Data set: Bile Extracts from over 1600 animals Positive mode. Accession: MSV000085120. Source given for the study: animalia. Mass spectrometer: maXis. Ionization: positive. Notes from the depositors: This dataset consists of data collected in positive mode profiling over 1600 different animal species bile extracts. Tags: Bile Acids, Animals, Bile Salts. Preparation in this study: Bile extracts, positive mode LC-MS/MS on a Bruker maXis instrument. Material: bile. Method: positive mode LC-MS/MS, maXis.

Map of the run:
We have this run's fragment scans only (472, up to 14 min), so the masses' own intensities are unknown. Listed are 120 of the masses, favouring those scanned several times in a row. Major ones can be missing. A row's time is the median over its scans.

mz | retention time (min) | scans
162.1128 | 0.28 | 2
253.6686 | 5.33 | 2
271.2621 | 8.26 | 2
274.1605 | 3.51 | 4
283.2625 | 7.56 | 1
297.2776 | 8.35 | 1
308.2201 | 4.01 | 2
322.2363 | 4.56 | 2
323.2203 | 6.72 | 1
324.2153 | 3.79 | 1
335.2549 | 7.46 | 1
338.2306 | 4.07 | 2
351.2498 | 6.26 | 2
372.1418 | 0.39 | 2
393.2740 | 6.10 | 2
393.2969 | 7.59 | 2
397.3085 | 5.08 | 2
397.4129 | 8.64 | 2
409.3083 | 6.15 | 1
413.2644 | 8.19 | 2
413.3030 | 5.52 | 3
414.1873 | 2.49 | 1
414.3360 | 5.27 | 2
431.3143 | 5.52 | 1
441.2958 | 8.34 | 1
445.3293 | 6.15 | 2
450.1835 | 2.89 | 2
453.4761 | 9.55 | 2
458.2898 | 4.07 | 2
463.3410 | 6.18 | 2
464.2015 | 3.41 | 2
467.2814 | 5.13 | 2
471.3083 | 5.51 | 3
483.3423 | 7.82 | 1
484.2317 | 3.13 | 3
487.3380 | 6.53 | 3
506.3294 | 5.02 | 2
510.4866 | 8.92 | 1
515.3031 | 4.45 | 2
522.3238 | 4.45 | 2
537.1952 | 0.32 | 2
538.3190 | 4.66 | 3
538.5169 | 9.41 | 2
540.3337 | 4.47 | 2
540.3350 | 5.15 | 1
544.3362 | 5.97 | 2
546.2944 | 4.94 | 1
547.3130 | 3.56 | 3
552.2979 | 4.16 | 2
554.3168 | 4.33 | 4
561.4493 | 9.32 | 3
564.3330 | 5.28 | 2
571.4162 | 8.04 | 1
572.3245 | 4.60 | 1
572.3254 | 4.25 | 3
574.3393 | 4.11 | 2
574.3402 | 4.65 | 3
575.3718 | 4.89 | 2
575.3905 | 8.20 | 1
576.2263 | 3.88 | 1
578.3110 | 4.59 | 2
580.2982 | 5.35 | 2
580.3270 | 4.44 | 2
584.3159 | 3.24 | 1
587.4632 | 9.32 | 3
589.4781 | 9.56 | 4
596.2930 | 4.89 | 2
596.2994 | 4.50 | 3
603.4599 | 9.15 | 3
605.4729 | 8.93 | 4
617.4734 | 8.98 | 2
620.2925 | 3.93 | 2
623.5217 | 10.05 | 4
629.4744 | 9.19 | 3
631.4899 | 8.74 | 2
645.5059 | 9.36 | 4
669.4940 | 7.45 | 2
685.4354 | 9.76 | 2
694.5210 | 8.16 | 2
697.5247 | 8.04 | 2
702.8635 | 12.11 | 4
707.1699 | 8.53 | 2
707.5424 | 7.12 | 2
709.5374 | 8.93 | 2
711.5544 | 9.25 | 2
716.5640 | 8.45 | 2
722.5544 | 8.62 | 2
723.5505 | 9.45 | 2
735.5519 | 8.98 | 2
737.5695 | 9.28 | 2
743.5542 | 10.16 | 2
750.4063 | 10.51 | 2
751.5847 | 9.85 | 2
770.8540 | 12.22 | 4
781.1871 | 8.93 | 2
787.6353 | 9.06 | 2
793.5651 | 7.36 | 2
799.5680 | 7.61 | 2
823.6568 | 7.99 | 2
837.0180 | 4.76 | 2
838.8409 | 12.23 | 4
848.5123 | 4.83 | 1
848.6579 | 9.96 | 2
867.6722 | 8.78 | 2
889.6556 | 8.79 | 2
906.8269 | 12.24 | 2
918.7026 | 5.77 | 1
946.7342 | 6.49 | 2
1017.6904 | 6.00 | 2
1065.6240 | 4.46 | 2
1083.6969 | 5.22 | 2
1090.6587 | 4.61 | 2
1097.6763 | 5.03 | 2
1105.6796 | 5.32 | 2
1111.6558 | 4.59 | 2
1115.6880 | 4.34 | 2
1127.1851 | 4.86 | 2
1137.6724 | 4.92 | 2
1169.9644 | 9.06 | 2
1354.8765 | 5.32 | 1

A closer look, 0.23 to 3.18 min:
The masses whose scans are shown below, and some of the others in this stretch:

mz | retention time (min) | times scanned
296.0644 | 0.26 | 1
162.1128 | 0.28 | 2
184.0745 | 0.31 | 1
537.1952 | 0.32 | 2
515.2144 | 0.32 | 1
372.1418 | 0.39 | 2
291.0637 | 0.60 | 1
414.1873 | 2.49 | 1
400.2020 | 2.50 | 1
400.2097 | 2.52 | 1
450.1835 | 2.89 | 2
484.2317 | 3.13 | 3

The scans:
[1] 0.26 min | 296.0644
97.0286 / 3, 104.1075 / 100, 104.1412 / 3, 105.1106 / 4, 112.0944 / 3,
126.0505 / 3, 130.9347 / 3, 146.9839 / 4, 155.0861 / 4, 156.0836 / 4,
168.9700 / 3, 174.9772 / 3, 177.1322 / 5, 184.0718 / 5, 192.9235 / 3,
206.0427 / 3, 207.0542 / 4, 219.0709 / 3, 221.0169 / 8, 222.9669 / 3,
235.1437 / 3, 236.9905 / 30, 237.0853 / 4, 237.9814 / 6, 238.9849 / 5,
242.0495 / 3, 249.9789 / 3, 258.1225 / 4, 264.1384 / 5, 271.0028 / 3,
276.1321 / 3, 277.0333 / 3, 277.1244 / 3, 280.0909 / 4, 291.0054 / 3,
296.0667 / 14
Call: Likely Glycero-3-phosphocholine, C[N+](C)(C)CCOP(=O)([O-])OCC(O)CO (C8H20NO6P, [M+K]+). Likely class: Glycerophospholipids. This scan alone may not settle the call.
Structure candidates for C8H20NO6P [M+K]+, most likely first:
  Glycero-3-phosphocholine, C[N+](C)(C)CCOP(=O)([O-])OCC(O)CO: 89%
  something else: 11%
Peak assignments:
  104.1075: C5H14NO+ choline
  236.9905: C5H11KO6P+ (*CCOP(=O)([O-])OCC(O)CO)
  296.0667: precursor

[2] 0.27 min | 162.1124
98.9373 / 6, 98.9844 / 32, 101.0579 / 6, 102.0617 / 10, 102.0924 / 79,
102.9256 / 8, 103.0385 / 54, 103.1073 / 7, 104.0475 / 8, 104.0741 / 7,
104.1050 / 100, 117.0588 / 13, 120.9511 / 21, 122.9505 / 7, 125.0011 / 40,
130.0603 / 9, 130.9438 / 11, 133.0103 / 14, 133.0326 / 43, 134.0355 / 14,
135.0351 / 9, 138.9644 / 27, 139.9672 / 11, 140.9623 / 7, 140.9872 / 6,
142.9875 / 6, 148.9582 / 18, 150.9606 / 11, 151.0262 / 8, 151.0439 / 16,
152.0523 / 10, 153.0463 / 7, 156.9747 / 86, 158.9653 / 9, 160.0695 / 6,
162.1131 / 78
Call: Best ion formula, uncertain: C7H16NO3+. Some main peaks are unassigned, so the spectrum may be mixed.

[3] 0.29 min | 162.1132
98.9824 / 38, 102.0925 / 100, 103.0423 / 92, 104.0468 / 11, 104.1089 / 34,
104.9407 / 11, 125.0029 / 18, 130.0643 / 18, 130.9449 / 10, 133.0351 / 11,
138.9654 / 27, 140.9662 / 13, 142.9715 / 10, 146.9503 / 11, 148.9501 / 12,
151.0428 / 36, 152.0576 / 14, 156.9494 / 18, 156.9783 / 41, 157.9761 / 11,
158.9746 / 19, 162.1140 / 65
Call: Best ion formula, uncertain: C7H16NO3+. This scan alone may not settle the call. Some main peaks are unassigned, so the spectrum may be mixed.

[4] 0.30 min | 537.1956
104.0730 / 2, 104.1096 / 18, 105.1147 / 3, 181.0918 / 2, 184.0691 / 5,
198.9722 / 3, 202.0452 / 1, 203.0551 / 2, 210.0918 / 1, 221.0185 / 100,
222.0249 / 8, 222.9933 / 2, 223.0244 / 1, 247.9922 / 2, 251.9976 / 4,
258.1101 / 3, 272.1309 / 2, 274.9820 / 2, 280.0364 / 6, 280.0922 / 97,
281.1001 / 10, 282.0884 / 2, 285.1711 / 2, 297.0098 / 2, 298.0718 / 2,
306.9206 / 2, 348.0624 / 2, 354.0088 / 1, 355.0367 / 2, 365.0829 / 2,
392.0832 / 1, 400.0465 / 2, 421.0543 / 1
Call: Elutes with scan 1, and the two masses fit one molecule, C8H20NO6P, as [M+K]+ there and [2M+Na]+ here. That would make the ion C16H40N2NaO12P2+.

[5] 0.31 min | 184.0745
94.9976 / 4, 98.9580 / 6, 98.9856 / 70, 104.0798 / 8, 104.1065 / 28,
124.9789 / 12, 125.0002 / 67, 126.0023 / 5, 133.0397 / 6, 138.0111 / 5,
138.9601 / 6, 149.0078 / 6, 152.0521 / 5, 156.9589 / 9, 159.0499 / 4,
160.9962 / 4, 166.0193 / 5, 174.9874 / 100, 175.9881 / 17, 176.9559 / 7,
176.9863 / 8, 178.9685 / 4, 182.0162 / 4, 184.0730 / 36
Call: Ion formula C5H15NO4P+; adduct and structure open. This scan alone may not settle the call.

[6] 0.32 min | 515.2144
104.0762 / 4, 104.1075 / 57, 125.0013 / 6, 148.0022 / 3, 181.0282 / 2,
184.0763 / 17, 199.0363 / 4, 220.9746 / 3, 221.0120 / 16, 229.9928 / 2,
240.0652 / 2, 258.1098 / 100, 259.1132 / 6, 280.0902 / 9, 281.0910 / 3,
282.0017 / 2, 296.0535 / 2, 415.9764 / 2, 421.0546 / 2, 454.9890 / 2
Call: Ion formula C16H41N2O12P2+; adduct and structure open. Likely class: Glycerophospholipids.
Peak assignments:
  104.1075: C5H14NO+

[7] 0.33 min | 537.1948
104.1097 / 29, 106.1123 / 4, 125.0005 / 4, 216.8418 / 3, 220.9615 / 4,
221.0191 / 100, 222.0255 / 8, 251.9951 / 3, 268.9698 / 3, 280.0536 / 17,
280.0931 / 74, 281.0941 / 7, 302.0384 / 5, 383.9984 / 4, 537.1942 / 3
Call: Appears at about the same time as scan 1, and together they fit one molecule, C8H20NO6P, as [M+K]+ there and [2M+Na]+ here. That would make the ion C16H40N2NaO12P2+.
Peak assignments:
  222.0255: C6H8NO8+
  302.0384: C4H18NO10P2+
  537.1942: precursor

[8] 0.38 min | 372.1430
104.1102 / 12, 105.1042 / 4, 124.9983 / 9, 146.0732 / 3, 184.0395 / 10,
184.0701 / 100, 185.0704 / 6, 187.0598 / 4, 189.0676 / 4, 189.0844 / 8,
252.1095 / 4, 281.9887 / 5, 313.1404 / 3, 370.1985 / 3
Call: Ion formula C13H27NO9P+; adduct and structure open. This scan alone may not settle the call.

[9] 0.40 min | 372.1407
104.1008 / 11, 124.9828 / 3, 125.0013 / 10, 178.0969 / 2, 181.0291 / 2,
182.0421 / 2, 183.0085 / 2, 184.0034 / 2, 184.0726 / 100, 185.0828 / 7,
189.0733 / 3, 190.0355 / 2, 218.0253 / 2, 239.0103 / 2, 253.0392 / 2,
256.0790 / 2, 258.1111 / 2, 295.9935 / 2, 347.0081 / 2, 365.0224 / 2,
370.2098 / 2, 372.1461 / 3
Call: Best ion formula, uncertain: C13H27NO9P+.

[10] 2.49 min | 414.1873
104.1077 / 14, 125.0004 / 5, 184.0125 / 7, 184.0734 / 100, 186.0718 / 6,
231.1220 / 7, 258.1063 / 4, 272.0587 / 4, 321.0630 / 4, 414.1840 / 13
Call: A weak lead: LPC 8:1;O2, C16H32NO9P, [M+H]+.
Peak assignments:
  104.1077: C5H14NO+
  125.0004: C2H6O4P+
  231.1220: C11H19O5+ (loss of C5H14NO4P)
  414.1840: precursor

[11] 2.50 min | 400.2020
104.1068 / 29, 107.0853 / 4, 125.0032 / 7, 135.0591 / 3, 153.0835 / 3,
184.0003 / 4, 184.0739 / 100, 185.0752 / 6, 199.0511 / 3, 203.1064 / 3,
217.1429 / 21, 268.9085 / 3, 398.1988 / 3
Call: By mass alone: 104.1068 C5H14NO+. Candidate ion formulas, none certain: C22H27FN3O3+ 0.11. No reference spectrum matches.

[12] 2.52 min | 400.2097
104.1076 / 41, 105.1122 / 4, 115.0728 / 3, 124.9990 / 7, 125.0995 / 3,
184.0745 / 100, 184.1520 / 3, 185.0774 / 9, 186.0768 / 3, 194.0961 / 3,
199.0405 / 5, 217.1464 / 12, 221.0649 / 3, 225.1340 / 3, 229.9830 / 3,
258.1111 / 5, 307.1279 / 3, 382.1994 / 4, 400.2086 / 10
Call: A weak lead: LPC 8:0;O, C16H34NO8P, [M+H]+.
Peak assignments:
  104.1076: C5H14NO+
  124.9990: C2H6O4P+
  258.1111: C8H21NO6P+ (loss of C8H14O2)
  382.1994: C16H33NO7P+ (loss of H2O)
  400.2086: precursor

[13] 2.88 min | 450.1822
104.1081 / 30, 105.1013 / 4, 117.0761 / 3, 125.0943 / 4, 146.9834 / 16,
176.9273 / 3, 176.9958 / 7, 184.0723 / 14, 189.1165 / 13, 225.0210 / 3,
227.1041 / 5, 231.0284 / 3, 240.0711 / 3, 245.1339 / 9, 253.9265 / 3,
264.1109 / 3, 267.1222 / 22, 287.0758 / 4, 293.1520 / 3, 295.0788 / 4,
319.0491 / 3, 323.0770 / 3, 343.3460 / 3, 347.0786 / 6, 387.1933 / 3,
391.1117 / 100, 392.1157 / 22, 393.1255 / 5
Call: Likely the lipid LPC 9:1;O2 (C17H34NO9P, [M+Na]+). This scan alone may not settle the call.
Peak assignments:
  104.1081: C5H14NO+
  146.9834: C4H4O4P+
  245.1339: C10H22NaO5+
  391.1117: C14H25NaO9P+ (loss of C3H9N)
  393.1255: C14H27NaO9P+ (loss of C3H7N)

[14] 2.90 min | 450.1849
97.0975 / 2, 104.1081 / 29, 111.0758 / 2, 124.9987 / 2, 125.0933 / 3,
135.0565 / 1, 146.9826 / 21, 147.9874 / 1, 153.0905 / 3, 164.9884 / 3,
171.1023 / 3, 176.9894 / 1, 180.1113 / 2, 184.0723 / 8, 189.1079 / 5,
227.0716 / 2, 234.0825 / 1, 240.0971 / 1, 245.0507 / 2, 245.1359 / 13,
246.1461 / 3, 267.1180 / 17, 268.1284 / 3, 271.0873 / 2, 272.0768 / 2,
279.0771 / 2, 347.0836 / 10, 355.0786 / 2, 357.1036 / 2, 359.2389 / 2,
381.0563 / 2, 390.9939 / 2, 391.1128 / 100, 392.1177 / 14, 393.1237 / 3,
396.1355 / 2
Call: Likely the lipid LPC 9:1;O2 (C17H34NO9P, [M+Na]+).
Peak assignments:
  104.1081: C5H14NO+
  267.1180: C12H20NaO5+ (loss of C5H14NO4P)
  347.0836: C12H21NaO8P+ (loss of C5H13NO)
  391.1128: C14H25NaO9P+ (loss of C3H9N)

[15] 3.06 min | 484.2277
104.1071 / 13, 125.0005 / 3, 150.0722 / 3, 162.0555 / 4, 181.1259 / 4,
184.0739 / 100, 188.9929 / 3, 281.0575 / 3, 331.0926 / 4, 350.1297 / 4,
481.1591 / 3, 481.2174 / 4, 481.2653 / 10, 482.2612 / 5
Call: Likely formula C20H38NO10P ([M+H]+, ion C20H39NO10P+). Likely class: Glycerophospholipids.
Structure candidates for C20H38NO10P [M+H]+, most likely first:
  CCCCCC(=O)OCC(COP(=O)([O-])OCC[N+](C)(C)C)OC(=O)CCCCC(=O)O (in silico): 4%
  CCCCCCC(=O)OCC(COP(=O)([O-])OCC[N+](C)(C)C)OC(=O)CCCC(=O)O (in silico): 4%
  CCCCCC(=O)OC(COC(=O)CCCCC(=O)O)COP(=O)([O-])OCC[N+](C)(C)C (in silico): 3%
  something else: 89%
Peak assignments:
  104.1071: C5H14NO+

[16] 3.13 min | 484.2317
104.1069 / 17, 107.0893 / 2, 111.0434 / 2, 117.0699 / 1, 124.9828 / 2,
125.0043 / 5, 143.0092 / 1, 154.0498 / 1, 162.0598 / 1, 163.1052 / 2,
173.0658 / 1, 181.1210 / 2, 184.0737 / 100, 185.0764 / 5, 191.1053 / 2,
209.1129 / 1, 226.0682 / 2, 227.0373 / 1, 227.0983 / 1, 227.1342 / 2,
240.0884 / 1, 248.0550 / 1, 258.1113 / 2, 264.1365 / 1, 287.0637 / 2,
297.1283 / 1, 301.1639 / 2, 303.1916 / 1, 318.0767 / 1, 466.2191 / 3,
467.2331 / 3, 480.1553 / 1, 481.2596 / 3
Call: A weak lead: PC 12:1;O2, C20H38NO10P, [M+H]+. This scan alone may not settle the call.
Peak assignments:
  104.1069: C5H14NO+

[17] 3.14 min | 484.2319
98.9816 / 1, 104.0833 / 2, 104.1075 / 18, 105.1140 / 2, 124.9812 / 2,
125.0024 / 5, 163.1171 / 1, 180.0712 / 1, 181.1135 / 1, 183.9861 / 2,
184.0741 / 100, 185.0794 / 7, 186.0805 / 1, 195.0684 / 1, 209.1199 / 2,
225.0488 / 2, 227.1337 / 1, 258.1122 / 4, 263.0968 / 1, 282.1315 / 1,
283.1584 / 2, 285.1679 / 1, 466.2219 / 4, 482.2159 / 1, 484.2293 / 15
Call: A weak lead: PC 12:1;O2, C20H38NO10P, [M+H]+.
Peak assignments:
  104.1075: C5H14NO+
  484.2293: precursor

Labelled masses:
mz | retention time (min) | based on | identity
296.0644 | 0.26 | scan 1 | likely Glycero-3-phosphocholine, C8H20NO6P [M+K]+
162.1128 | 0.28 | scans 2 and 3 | tentatively C7H16NO3+ (the spectrum may be mixed)
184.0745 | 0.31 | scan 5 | probably C5H15NO4P+
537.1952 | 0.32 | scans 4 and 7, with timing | probably [2M+Na]+ of the molecule that gives 296.0644 (likely Glycero-3-phosphocholine)
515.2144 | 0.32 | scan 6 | C16H41N2O12P2+
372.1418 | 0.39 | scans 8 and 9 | probably C13H27NO9P+
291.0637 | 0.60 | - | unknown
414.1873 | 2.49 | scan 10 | tentatively LPC 8:1;O2, C16H32NO9P [M+H]+
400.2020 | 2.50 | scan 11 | unknown
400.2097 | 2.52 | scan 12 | tentatively LPC 8:0;O, C16H34NO8P [M+H]+
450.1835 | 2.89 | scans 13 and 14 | likely LPC 9:1;O2, C17H34NO9P [M+Na]+
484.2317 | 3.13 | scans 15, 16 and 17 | tentatively PC 12:1;O2, C20H38NO10P [M+H]+

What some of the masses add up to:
- At 0.26 min, 2 masses probably come from one molecule, likely Glycero-3-phosphocholine (C8H20NO6P): 296.0644 [M+K]+ and 537.1952 [2M+Na]+.